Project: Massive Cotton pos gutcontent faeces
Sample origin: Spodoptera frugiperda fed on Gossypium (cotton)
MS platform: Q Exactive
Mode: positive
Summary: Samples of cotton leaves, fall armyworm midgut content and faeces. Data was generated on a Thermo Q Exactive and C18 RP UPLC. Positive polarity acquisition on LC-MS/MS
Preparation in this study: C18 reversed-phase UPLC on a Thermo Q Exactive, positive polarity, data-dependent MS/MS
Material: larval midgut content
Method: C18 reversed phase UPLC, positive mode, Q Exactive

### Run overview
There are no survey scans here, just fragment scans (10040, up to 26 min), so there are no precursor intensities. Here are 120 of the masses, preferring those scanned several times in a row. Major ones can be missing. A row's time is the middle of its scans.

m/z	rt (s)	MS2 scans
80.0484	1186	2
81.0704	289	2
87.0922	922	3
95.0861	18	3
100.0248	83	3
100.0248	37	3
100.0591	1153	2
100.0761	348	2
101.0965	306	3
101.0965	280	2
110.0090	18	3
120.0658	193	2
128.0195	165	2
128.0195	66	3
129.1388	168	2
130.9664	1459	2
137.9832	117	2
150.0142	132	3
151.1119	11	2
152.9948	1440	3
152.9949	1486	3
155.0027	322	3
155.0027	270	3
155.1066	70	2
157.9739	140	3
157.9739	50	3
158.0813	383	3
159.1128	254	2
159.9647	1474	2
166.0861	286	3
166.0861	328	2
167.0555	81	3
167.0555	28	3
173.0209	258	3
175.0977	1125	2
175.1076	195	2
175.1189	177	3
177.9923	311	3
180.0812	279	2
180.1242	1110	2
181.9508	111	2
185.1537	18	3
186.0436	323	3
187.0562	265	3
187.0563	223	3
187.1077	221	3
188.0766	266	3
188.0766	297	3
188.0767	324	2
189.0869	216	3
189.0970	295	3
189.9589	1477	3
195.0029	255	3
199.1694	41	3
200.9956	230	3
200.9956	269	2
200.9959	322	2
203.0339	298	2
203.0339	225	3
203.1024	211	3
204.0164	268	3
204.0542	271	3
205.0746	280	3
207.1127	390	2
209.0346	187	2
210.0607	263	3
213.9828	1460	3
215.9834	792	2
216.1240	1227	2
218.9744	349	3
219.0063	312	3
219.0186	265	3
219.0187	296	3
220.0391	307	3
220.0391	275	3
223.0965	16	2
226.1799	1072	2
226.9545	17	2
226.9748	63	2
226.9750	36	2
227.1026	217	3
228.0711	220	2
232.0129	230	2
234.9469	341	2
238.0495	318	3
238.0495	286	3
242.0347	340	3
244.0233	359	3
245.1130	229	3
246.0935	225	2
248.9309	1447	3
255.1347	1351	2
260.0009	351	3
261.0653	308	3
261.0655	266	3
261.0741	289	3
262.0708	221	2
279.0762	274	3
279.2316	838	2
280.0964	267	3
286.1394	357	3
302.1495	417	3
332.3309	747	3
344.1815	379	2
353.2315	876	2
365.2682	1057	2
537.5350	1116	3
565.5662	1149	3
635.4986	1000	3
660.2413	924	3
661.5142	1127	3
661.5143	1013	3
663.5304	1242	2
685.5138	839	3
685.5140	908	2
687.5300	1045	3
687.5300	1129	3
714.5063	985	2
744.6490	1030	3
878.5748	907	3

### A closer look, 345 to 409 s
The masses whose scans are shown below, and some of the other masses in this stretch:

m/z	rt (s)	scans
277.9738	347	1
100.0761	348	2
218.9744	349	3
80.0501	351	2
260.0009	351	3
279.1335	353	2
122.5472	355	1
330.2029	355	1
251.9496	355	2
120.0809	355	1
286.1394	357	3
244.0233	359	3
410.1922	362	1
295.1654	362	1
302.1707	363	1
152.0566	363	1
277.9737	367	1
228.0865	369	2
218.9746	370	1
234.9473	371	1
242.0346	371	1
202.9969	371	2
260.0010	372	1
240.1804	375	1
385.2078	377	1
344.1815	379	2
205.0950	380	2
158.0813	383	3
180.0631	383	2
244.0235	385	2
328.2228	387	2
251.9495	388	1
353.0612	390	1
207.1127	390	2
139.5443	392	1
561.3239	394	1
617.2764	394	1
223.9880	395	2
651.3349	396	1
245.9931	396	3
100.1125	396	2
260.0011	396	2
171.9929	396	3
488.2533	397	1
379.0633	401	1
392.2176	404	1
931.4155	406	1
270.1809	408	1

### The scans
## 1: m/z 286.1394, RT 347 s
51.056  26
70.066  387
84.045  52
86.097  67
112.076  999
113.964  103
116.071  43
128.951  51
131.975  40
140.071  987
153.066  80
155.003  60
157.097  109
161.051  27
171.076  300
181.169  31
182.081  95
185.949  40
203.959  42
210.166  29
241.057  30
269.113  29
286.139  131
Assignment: Likely formula C12H19N3O5 ([M+H]+, ion C12H20N3O5+). (p = 0.96). Class: Carboxylic acids and derivatives.
Possible structures for C12H19N3O5 [M+H]+ (probability):
- CC(=O)N1CCCC1C(=O)NC(CCC(N)=O)C(=O)O (in silico) 15%
- something else 85%
Assigned peaks:
- 70.066 C4H8N+
- 84.045 C4H6NO+
- 86.097 C5H12N+
- 112.076 C6H10NO+
- 116.071 C5H10NO2+
- 140.071 C7H10NO2+
- 153.066 C7H9N2O2+
- 157.097 C7H13N2O2+
- 171.076 C7H11N2O3+
- 182.081 C9H12NO3+
- 286.139 precursor

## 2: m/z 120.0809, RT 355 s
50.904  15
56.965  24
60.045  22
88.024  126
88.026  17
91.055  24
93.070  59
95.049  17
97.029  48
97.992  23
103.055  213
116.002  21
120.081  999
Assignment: Ion formula C8H10N+; adduct and structure open. (p = 0.99).
Assigned peaks:
- 91.055 C7H7+
- 93.070 C7H9+
- 103.055 C8H7+
- 120.081 precursor

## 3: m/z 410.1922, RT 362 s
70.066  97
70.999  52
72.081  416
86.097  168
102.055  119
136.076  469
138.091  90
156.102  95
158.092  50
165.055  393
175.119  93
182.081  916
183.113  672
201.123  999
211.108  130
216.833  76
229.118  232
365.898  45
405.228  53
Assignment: Likely Glu-Val-Tyr, CC(C)C(NC(=O)C(N)CCC(=O)O)C(=O)NC(Cc1ccc(O)cc1)C(=O)O or a close isomer (C19H27N3O7, [M+H]+). (p = 0.71).
Assigned peaks:
- 70.066 C4H8N+
- 72.081 C4H10N+
- 86.097 C5H12N+
- 102.055 C4H8NO2+
- 136.076 C8H10NO+
- 138.091 C8H12NO+
- 156.102 C8H14NO2+
- 158.092 C6H12N3O2+
- 165.055 C9H9O3+
- 182.081 C9H12NO3+
- 183.113 C9H15N2O2+
- 201.123 C9H17N2O3+
- 211.108 C10H15N2O3+
- 229.118 C10H17N2O4+

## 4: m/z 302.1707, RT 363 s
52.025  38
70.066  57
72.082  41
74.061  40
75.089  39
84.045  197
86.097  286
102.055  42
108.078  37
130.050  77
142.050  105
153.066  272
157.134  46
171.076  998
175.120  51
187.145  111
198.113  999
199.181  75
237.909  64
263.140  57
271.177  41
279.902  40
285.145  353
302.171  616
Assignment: Likely formula C13H23N3O5 ([M+H]+, ion C13H24N3O5+). (p = 0.94).
Assigned peaks:
- 70.066 C4H8N+
- 72.082 C4H10N+
- 74.061 C3H8NO+
- 84.045 C4H6NO+
- 86.097 C5H12N+
- 102.055 C4H8NO2+
- 130.050 C5H8NO3+
- 142.050 C6H8NO3+
- 153.066 C7H9N2O2+
- 157.134 C8H17N2O+
- 171.076 C7H11N2O3+
- 187.145 C9H19N2O2+
- 198.113 C10H16NO3+
- 199.181 C11H23N2O+
- 285.145 C13H21N2O5+
- 302.171 precursor

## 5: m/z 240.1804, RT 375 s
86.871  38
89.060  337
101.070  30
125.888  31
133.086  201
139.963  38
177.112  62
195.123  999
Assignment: Likely formula C10H22O5 ([M+NH4]+, ion C10H26NO5+). (p = 0.95).
Possible structures for C10H22O5 [M+NH4]+ (probability):
- 3,6,9,12-Tetraoxatetradecan-1-ol, CCOCCOCCOCCOCCO 56%
- something else 44%
Assigned peaks:
- 89.060 C4H9O2+
- 177.112 C8H17O4+
- 195.123 C8H19O5+

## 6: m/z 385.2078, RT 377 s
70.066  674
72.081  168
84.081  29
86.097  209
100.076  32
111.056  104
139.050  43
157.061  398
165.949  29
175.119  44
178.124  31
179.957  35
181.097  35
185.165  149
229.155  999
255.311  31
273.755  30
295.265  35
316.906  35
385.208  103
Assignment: Likely formula C17H28N4O6 ([M+H]+, ion C17H29N4O6+). (p = 0.94).
Assigned peaks:
- 70.066 C4H8N+
- 72.081 C4H10N+
- 86.097 C5H12N+
- 111.056 C5H7N2O+
- 139.050 C6H7N2O2+
- 157.061 C6H9N2O3+
- 175.119 C6H15N4O2+
- 185.165 C10H21N2O+
- 229.155 C11H21N2O3+
- 385.208 precursor

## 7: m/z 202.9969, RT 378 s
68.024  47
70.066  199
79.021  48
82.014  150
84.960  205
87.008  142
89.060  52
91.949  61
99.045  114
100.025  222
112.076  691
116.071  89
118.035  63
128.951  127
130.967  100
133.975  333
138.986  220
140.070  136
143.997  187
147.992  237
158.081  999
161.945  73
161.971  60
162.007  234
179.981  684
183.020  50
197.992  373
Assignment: Unassigned.

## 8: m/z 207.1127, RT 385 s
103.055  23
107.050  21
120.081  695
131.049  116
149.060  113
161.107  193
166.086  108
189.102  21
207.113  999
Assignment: Level 3: related to the [M+H]+ ion of N-acetylphenylalanine, CC(=O)NC(Cc1ccccc1)C(=O)O, with +HN -O (-0.9840 Da). (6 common, 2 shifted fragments) Ion C11H15N2O2+, neutral C11H14N2O2. Likely change: O replaced by NH (such as acid to amide). The link is tentative.
Assigned peaks:
- 103.055 C8H7+
- 107.050 C7H7O+
- 120.081 C8H10N+
- 131.049 C9H7O+
- 149.060 C9H9O2+
- 161.107 C10H13N2+
- 166.086 C9H12NO2+
- 189.102 C11H13N2O+
- 207.113 precursor

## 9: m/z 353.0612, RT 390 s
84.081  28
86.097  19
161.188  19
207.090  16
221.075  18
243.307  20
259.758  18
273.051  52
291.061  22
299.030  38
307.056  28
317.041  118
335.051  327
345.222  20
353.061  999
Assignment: Best formula C14H12N2O9 as [M+H]+; not identified further.
Assigned peaks:
- 273.051 C13H9N2O5+
- 291.061 C13H11N2O6+
- 307.056 C13H11N2O7+
- 317.041 C14H9N2O7+
- 335.051 C14H11N2O8+
- 353.061 precursor

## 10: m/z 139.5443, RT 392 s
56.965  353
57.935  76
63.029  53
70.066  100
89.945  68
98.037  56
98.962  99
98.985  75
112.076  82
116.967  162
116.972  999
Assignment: No confident match or formula.

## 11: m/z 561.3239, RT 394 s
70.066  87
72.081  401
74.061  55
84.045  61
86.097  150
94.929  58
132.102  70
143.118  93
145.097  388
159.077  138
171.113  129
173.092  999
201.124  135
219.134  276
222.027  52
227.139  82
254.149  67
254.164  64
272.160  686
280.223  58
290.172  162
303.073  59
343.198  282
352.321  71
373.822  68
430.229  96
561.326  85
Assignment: Ion formula probably C24H45N6O9+. (p = 0.57).
Assigned peaks:
- 70.066 C4H8N+
- 72.081 C4H10N+
- 74.061 C3H8NO+
- 84.045 C4H6NO+
- 86.097 C5H12N+
- 132.102 C6H14NO2+
- 143.118 C7H15N2O+
- 145.097 C6H13N2O2+
- 159.077 C6H11N2O3+
- 171.113 C8H15N2O2+
- 173.092 C7H13N2O3+
- 201.124 C9H17N2O3+
- 219.134 C9H19N2O4+
- 222.027 C7H4N5O4+
- 227.139 C11H19N2O3+
- 272.160 C12H22N3O4+
- 280.223 C12H30N3O4+
- 290.172 C12H24N3O5+
- 561.326 precursor

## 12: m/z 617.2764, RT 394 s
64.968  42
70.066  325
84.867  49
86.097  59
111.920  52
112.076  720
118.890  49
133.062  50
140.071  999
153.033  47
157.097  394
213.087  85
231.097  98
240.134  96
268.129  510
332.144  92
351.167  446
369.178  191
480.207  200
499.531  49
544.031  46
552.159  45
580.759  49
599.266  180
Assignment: Likely formula C25H40N6O12 ([M+H]+, ion C25H41N6O12+). (p = 0.97).
Possible structures for C25H40N6O12 [M+H]+ (probability):
- CC(=O)N1CCCC1C(=O)NC(CCC(N)=O)C(=O)NC(C(=O)NC(CCC(=O)O)C(=O)NC(C(=O)O)C(C)O)C(C)O (in silico) 19%
- something else 81%
Assigned peaks:
- 70.066 C4H8N+
- 86.097 C5H12N+
- 112.076 C6H10NO+
- 133.062 C4H9N2O3+
- 140.071 C7H10NO2+
- 157.097 C7H13N2O2+
- 213.087 C9H13N2O4+
- 268.129 C10H16N6O3+•
- 599.266 C25H39N6O11+

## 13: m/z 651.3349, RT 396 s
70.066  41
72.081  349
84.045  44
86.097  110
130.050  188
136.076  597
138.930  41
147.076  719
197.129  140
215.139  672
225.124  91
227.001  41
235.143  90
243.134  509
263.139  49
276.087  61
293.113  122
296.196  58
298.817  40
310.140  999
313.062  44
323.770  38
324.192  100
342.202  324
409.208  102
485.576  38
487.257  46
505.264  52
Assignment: Likely formula C30H46N6O10 ([M+H]+, ion C30H47N6O10+). (p = 0.70).
Possible structures for C30H46N6O10 [M+H]+ (probability):
- CC(C)CC(NC(=O)C(Cc1ccc(O)cc1)NC(=O)C(N)C(C)C)C(=O)NC(CCC(=O)O)C(=O)NC(CCC(N)=O)C(=O)O 18%
- CCC(C)C(NC(=O)C(CCC(=O)O)NC(=O)C(N)C(C)C)C(=O)NC(Cc1ccc(O)cc1)C(=O)NC(CCC(N)=O)C(=O)O (in silico) 5%
- something else 77%
Assigned peaks:
- 70.066 C4H8N+
- 72.081 C4H10N+
- 84.045 C4H6NO+
- 86.097 C5H12N+
- 130.050 C5H8NO3+
- 136.076 C8H10NO+
- 147.076 C5H11N2O3+
- 197.129 C10H17N2O2+
- 215.139 C10H19N2O3+
- 225.124 C11H17N2O3+
- 243.134 C11H19N2O4+
- 276.087 C14H14NO5+
- 310.140 C14H20N3O5+
- 505.264 C20H37N6O9+

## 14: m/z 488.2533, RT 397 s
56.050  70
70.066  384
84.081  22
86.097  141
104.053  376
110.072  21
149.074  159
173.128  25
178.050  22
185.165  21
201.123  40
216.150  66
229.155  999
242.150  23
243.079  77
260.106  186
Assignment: Ion formula C21H38N5O6S+; adduct and structure open. (p = 1.00).
Assigned peaks:
- 56.050 C3H6N+
- 70.066 C4H8N+
- 86.097 C5H12N+
- 104.053 C4H10NS+
- 149.074 C5H13N2OS+
- 216.150 C13H18N3+
- 229.155 C11H21N2O3+

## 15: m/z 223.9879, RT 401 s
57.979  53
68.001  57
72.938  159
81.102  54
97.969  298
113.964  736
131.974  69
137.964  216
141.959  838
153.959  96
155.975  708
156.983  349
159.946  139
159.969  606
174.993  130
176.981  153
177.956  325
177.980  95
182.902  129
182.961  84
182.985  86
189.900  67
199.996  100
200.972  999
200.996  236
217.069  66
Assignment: Likely inorganic or metal-containing ion. (p = 0.80)

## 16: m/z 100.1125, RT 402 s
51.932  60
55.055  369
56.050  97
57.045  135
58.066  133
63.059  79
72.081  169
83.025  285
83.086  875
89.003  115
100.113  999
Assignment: Likely formula C6H13N ([M+H]+, ion C6H14N+). (p = 0.86). Class: Organonitrogen compounds.
Possible structures for C6H13N [M+H]+ (probability):
- Cyclohexylamine, NC1CCCCC1 39%
- something else 61%
Assigned peaks:
- 55.055 C4H7+
- 56.050 C3H6N+
- 58.066 C3H8N+
- 72.081 C4H10N+
- 83.086 C6H11+
- 100.113 precursor

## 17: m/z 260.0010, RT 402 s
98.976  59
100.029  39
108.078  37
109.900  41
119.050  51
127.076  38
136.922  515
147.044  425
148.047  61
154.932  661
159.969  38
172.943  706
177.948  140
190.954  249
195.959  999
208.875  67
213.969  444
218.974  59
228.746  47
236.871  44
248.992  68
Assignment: Likely inorganic or metal-containing ion. (p = 0.80)

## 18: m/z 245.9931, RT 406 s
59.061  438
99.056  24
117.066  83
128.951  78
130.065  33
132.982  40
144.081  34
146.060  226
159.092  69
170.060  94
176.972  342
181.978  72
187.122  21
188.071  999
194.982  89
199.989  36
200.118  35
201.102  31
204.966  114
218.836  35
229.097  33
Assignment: Likely inorganic or metal-containing ion. A better scan would help confirm this. (p = 0.78)

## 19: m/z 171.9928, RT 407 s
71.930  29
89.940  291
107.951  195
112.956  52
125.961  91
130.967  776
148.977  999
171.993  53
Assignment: Likely inorganic or metal-containing ion. (p = 0.80)

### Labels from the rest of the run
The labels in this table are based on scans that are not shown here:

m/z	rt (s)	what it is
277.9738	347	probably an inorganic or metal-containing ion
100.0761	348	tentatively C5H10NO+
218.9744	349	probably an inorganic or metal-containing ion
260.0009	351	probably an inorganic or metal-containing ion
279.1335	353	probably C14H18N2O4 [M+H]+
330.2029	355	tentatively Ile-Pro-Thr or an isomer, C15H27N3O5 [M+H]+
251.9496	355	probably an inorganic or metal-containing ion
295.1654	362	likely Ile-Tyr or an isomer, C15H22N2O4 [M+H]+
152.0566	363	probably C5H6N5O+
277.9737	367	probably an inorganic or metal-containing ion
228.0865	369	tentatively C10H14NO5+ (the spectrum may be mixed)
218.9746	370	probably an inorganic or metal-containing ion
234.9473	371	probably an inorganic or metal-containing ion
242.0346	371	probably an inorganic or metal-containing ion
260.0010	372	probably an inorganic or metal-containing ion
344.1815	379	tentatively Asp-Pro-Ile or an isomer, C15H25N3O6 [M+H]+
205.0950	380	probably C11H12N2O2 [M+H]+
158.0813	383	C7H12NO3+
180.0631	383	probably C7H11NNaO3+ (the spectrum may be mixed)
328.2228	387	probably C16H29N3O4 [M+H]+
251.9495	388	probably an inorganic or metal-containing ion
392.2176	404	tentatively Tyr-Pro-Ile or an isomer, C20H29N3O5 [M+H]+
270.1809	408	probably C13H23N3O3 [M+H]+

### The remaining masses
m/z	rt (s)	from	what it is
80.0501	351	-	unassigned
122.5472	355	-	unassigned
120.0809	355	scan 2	C8H10N+
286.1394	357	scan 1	probably C12H19N3O5 [M+H]+
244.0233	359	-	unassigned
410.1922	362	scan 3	likely Glu-Val-Tyr or an isomer, C19H27N3O7 [M+H]+
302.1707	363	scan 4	probably C13H23N3O5 [M+H]+
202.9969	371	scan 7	unassigned
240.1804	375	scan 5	probably C10H22O5 [M+NH4]+
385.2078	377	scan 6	probably C17H28N4O6 [M+H]+
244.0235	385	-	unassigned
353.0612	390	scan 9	probably C14H12N2O9 [M+H]+
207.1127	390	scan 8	probably C11H14N2O2 [M+H]+
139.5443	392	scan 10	unassigned
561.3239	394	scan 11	tentatively C24H45N6O9+
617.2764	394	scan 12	probably C25H40N6O12 [M+H]+
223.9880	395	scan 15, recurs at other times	probably an inorganic or metal-containing ion (perhaps background, or a peak's tail)
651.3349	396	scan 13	probably C30H46N6O10 [M+H]+
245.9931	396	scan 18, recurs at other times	probably an inorganic or metal-containing ion (perhaps background, or a peak's tail)
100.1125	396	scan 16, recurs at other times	probably C6H13N [M+H]+ (perhaps background, or a peak's tail)
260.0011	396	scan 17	probably an inorganic or metal-containing ion
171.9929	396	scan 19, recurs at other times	probably an inorganic or metal-containing ion (perhaps background, or a peak's tail)
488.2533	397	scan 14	C21H38N5O6S+
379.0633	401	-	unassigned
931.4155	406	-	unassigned